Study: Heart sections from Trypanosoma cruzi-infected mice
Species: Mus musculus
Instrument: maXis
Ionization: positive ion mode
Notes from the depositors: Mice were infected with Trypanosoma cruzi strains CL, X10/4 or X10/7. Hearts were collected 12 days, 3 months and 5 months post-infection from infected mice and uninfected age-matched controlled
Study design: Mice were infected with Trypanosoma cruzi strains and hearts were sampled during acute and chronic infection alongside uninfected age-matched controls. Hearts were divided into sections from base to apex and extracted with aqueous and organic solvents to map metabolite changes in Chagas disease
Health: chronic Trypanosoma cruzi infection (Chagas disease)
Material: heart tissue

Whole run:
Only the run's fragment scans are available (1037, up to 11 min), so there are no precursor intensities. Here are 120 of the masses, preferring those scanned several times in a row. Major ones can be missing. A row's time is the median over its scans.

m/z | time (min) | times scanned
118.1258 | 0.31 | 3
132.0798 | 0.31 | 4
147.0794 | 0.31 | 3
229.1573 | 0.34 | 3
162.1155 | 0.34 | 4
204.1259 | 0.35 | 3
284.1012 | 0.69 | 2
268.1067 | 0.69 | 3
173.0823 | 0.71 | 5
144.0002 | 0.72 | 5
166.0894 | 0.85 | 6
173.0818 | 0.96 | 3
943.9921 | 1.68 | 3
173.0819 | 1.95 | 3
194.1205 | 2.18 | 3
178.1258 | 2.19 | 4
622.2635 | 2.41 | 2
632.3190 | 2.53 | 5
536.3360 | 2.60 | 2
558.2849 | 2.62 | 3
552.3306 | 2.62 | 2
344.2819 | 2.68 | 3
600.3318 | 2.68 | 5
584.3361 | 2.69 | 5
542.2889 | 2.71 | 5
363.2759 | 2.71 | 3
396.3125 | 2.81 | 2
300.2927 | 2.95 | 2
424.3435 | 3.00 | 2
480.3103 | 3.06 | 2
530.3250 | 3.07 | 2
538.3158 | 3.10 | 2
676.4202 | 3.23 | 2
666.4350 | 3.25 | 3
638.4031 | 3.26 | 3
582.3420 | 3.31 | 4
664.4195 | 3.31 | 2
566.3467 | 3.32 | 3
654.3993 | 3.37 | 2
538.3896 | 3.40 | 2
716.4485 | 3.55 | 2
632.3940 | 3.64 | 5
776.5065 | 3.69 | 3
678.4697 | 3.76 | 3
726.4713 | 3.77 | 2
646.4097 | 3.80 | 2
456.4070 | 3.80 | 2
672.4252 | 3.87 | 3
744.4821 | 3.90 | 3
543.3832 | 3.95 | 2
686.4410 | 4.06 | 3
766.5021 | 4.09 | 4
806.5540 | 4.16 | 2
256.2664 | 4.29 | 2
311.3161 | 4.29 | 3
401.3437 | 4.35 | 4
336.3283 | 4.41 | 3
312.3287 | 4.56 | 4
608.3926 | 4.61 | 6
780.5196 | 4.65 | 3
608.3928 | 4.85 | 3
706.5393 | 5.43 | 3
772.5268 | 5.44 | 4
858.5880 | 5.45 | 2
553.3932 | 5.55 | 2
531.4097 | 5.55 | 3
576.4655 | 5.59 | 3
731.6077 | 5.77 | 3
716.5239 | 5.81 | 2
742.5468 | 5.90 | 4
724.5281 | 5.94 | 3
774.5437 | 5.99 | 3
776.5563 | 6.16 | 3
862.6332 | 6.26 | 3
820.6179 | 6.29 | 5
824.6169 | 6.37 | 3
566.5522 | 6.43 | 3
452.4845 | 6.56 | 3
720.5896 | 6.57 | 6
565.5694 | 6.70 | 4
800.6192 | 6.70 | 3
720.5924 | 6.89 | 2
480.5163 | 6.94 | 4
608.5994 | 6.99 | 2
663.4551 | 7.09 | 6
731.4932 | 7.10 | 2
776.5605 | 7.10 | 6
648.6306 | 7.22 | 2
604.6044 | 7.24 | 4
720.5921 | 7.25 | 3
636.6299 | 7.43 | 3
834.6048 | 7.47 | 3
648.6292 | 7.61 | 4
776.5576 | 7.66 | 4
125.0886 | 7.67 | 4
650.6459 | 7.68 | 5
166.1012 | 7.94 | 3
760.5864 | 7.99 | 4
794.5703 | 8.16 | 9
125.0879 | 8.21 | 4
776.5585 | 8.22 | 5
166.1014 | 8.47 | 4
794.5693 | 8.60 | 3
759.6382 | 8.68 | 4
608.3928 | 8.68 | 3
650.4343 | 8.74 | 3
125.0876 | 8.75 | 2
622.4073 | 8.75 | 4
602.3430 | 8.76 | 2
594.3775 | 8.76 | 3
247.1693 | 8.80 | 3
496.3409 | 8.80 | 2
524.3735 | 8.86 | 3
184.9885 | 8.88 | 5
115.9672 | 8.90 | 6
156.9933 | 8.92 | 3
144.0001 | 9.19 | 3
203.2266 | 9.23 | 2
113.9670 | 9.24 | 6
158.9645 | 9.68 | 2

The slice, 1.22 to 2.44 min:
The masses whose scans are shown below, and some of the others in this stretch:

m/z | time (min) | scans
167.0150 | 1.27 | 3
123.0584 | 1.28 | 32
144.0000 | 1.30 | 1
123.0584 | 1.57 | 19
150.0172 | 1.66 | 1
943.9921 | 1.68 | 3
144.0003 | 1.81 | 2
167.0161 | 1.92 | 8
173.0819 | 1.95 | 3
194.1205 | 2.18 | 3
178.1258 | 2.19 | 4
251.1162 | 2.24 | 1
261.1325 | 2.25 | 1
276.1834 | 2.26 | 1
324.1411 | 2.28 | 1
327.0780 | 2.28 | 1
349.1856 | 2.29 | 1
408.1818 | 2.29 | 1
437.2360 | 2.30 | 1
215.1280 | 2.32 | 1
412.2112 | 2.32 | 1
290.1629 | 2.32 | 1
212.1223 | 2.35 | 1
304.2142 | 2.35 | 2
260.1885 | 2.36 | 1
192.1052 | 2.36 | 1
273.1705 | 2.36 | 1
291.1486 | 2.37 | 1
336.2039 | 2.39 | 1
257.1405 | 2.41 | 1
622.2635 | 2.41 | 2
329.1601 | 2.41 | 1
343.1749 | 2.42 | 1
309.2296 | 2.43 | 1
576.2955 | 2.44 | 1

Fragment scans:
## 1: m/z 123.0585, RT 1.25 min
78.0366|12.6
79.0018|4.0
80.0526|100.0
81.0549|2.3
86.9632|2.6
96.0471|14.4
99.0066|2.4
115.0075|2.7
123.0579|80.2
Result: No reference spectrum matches. No confident formula. Mass differences fit HCN to 96.0471, HNCO to 80.0526, CH3NO to 78.0366.

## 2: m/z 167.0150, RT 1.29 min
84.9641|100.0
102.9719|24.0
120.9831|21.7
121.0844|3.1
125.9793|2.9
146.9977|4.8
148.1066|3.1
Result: Likely inorganic or metal-containing ion. Estimated probability 0.80.

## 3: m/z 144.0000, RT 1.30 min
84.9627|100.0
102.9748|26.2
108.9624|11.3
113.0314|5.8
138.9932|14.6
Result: Likely inorganic or metal-containing ion. Estimated probability 0.80.

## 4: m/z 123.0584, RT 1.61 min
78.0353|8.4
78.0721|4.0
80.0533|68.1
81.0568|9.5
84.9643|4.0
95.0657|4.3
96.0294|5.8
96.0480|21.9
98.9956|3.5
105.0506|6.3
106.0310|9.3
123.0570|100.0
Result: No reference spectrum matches. No confident formula. Mass differences fit NH3 to 106.0310, HCN to 96.0480, HNCO to 80.0533.

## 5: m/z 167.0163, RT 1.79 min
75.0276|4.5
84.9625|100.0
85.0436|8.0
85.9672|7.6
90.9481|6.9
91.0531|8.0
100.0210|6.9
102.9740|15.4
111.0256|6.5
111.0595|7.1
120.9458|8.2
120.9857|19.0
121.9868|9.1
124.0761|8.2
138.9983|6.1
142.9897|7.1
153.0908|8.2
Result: Likely inorganic or metal-containing ion. Estimated probability 0.80.

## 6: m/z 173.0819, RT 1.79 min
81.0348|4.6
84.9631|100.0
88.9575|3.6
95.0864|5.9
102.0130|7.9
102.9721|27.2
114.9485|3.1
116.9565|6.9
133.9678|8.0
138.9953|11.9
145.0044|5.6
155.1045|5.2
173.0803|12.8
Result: Likely inorganic or metal-containing ion. Estimated probability 0.80.

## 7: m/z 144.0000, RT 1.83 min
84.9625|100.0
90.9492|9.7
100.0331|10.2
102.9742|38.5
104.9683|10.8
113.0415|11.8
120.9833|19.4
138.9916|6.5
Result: Likely inorganic or metal-containing ion. Estimated probability 0.80.

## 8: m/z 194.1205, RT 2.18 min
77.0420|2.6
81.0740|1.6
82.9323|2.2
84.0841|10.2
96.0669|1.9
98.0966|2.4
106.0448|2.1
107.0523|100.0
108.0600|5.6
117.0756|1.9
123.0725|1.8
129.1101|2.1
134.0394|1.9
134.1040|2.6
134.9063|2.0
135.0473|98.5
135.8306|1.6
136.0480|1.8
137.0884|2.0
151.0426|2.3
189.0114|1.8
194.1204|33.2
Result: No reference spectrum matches. Candidate ion formulas, none certain: C8H20NO2S+ 0.36. Mass differences fit C3H9N to 135.0473.

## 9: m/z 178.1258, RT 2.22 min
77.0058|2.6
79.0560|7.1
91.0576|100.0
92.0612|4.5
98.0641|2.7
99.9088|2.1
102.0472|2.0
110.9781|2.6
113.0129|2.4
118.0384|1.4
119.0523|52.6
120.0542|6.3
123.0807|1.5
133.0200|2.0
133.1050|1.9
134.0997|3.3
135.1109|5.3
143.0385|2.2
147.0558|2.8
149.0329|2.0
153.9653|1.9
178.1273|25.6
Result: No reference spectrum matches. Candidate ion formulas, none certain: C8H20NOS+ 0.34. Mass differences fit C3H9N to 119.0523.

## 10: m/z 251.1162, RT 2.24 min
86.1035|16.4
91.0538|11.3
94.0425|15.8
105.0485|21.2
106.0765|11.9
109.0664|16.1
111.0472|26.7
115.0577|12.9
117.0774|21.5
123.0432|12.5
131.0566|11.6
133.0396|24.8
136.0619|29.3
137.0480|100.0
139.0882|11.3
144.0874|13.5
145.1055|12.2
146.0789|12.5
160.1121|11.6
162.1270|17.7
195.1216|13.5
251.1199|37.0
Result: Likely formula C11H14N4O3 ([M+H]+, ion C11H15N4O3+). A better scan would help confirm this. Estimated probability 0.85.
Assigned peaks: m/z 91.0538 C7H7+ (C4H8N4O3 lost); m/z 106.0765 C8H10+•; m/z 123.0432 C7H7O2+ (C4H8N4O lost); m/z 133.0396 C7H5N2O+ (C4H10N2O2 lost); m/z 136.0619 C7H8N2O+•; m/z 137.0480 C7H7NO2+•

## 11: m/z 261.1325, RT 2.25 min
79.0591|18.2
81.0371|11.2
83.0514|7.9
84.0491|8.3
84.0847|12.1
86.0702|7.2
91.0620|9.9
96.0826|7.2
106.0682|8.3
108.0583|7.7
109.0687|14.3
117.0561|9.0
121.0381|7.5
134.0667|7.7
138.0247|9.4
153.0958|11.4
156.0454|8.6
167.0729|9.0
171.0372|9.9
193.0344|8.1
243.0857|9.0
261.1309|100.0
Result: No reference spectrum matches. No confident formula.

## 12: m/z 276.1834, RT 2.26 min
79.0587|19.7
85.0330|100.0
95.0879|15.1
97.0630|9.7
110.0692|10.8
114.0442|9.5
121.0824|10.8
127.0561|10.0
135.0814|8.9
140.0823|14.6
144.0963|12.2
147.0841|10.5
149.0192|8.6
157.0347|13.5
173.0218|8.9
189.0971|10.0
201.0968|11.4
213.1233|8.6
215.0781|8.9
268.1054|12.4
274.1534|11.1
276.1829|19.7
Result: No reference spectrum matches. No confident formula.

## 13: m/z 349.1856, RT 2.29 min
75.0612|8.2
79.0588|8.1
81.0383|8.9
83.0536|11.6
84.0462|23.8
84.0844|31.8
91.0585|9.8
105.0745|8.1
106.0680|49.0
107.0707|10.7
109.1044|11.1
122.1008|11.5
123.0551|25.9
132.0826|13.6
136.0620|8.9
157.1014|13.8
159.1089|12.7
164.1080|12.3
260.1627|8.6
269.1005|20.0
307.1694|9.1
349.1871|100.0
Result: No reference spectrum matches. No confident formula.

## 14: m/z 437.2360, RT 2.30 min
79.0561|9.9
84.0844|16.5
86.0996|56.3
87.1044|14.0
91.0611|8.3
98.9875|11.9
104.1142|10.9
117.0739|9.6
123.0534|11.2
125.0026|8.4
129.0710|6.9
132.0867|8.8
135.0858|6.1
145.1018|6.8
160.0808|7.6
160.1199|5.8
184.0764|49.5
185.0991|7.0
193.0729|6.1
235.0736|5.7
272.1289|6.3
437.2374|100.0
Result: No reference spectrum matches. No confident formula.

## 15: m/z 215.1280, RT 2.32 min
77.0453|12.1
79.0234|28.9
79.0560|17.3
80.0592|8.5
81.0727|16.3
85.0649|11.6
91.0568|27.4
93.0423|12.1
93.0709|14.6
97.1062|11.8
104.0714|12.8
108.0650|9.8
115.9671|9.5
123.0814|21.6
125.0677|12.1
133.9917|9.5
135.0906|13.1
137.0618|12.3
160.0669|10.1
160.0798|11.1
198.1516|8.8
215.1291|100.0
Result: Ion formula probably C11H19O4+. This spectrum alone may not be enough to confirm it. Much of the strong signal is not assigned to this ion.

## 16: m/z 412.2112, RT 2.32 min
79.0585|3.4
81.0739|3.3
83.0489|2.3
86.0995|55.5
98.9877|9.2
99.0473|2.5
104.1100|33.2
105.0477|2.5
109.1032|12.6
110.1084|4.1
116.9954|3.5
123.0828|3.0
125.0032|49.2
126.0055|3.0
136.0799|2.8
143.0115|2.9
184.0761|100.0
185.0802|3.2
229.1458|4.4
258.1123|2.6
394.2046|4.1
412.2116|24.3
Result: Likely formula C17H34NO8P ([M+H]+, ion C17H35NO8P+). A better scan would help confirm this. Estimated probability 0.71.

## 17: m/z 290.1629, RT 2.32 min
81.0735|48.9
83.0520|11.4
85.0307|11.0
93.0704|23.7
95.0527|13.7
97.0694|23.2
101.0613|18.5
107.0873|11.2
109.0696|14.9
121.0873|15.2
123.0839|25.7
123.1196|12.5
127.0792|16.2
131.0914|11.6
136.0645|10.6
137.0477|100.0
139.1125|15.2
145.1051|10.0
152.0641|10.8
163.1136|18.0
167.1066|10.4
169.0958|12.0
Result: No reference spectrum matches. No confident formula.

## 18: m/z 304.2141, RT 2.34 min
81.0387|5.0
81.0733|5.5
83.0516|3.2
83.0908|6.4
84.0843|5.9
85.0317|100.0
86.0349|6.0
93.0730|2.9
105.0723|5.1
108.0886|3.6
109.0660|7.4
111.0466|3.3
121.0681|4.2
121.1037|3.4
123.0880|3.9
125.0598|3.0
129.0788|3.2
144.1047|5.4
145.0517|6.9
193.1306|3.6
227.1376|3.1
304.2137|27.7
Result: The ion is C15H30NO5+. A better scan would help confirm this. Much of the strong signal is not assigned to this ion.

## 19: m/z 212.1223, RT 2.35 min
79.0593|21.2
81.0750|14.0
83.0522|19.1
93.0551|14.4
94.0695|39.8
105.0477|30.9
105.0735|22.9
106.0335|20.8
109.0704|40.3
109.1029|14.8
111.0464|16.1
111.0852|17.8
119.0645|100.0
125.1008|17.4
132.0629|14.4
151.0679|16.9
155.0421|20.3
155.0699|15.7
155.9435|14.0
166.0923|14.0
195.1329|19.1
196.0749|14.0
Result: Tentatively Pramipexole, CCCNC1CCc2nc(N)sc2C1 (C10H17N3S, [M+H]+). Much of the strong signal is not assigned to this ion.

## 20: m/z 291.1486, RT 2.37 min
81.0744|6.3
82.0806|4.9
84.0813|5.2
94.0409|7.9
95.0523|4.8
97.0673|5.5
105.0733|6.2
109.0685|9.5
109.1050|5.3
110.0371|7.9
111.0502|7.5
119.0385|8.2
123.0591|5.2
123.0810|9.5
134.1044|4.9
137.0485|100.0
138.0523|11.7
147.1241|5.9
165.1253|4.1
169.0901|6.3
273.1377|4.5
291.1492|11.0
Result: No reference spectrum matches. No confident formula.

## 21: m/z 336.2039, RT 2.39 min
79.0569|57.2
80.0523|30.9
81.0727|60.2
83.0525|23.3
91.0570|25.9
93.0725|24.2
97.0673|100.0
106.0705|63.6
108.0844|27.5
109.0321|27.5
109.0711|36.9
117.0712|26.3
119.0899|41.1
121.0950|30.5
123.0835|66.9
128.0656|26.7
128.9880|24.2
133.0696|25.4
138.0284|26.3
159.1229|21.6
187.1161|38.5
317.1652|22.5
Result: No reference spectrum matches. No confident formula.

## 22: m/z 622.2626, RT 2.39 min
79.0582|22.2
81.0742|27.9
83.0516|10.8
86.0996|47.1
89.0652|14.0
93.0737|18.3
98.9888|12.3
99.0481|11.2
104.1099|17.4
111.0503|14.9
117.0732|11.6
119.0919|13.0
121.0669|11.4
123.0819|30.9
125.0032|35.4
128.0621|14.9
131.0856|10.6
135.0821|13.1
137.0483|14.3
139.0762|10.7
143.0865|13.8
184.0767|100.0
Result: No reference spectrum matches. No confident formula.

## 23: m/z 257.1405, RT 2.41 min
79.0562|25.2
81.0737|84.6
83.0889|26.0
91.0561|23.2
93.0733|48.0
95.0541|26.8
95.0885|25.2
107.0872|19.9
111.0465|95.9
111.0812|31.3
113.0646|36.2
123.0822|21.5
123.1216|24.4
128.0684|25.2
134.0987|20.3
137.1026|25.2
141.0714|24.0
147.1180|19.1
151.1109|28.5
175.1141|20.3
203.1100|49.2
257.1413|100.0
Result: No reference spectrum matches. No confident formula. Mass differences fit C6H10O4 to 111.0812, C6H10O5 to 95.0885.

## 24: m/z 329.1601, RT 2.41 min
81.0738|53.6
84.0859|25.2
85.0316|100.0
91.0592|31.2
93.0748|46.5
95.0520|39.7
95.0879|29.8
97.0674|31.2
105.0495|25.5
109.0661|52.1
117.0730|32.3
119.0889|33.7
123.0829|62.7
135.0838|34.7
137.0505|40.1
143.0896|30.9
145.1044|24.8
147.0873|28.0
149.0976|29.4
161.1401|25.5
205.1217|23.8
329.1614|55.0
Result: Ion formula probably C16H25O7+. Much of the strong signal is not assigned to this ion.

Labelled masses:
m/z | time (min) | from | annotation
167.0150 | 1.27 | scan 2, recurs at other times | probably an inorganic or metal-containing ion (perhaps background, or a peak's tail)
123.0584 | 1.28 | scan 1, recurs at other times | unassigned (perhaps background, or a peak's tail)
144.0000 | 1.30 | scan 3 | probably an inorganic or metal-containing ion
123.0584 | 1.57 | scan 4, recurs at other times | unassigned (perhaps background, or a peak's tail)
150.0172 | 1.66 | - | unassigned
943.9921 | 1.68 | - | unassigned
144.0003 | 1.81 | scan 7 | probably an inorganic or metal-containing ion
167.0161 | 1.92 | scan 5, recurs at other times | probably an inorganic or metal-containing ion (perhaps background, or a peak's tail)
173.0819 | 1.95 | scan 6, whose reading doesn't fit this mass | unassigned
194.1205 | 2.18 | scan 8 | unassigned
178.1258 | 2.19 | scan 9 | unassigned
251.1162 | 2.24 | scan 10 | probably C11H14N4O3 [M+H]+
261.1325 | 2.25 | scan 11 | unassigned
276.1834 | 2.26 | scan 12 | unassigned
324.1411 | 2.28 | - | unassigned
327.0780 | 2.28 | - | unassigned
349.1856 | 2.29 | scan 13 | unassigned
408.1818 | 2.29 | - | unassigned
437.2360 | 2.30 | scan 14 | unassigned
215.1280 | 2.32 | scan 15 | tentatively C11H19O4+ (the spectrum may be mixed)
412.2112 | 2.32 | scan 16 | probably C17H34NO8P [M+H]+
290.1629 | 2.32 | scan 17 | unassigned
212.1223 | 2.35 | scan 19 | tentatively Pramipexole, C10H17N3S [M+H]+ (the spectrum may be mixed)
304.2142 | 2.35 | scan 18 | probably C15H30NO5+ (the spectrum may be mixed)
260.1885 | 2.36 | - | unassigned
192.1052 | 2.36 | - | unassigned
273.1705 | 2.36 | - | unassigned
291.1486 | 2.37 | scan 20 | unassigned
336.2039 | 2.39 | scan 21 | unassigned
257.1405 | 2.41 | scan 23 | unassigned
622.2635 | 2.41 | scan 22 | unassigned
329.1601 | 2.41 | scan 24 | tentatively C16H25O7+ (the spectrum may be mixed)
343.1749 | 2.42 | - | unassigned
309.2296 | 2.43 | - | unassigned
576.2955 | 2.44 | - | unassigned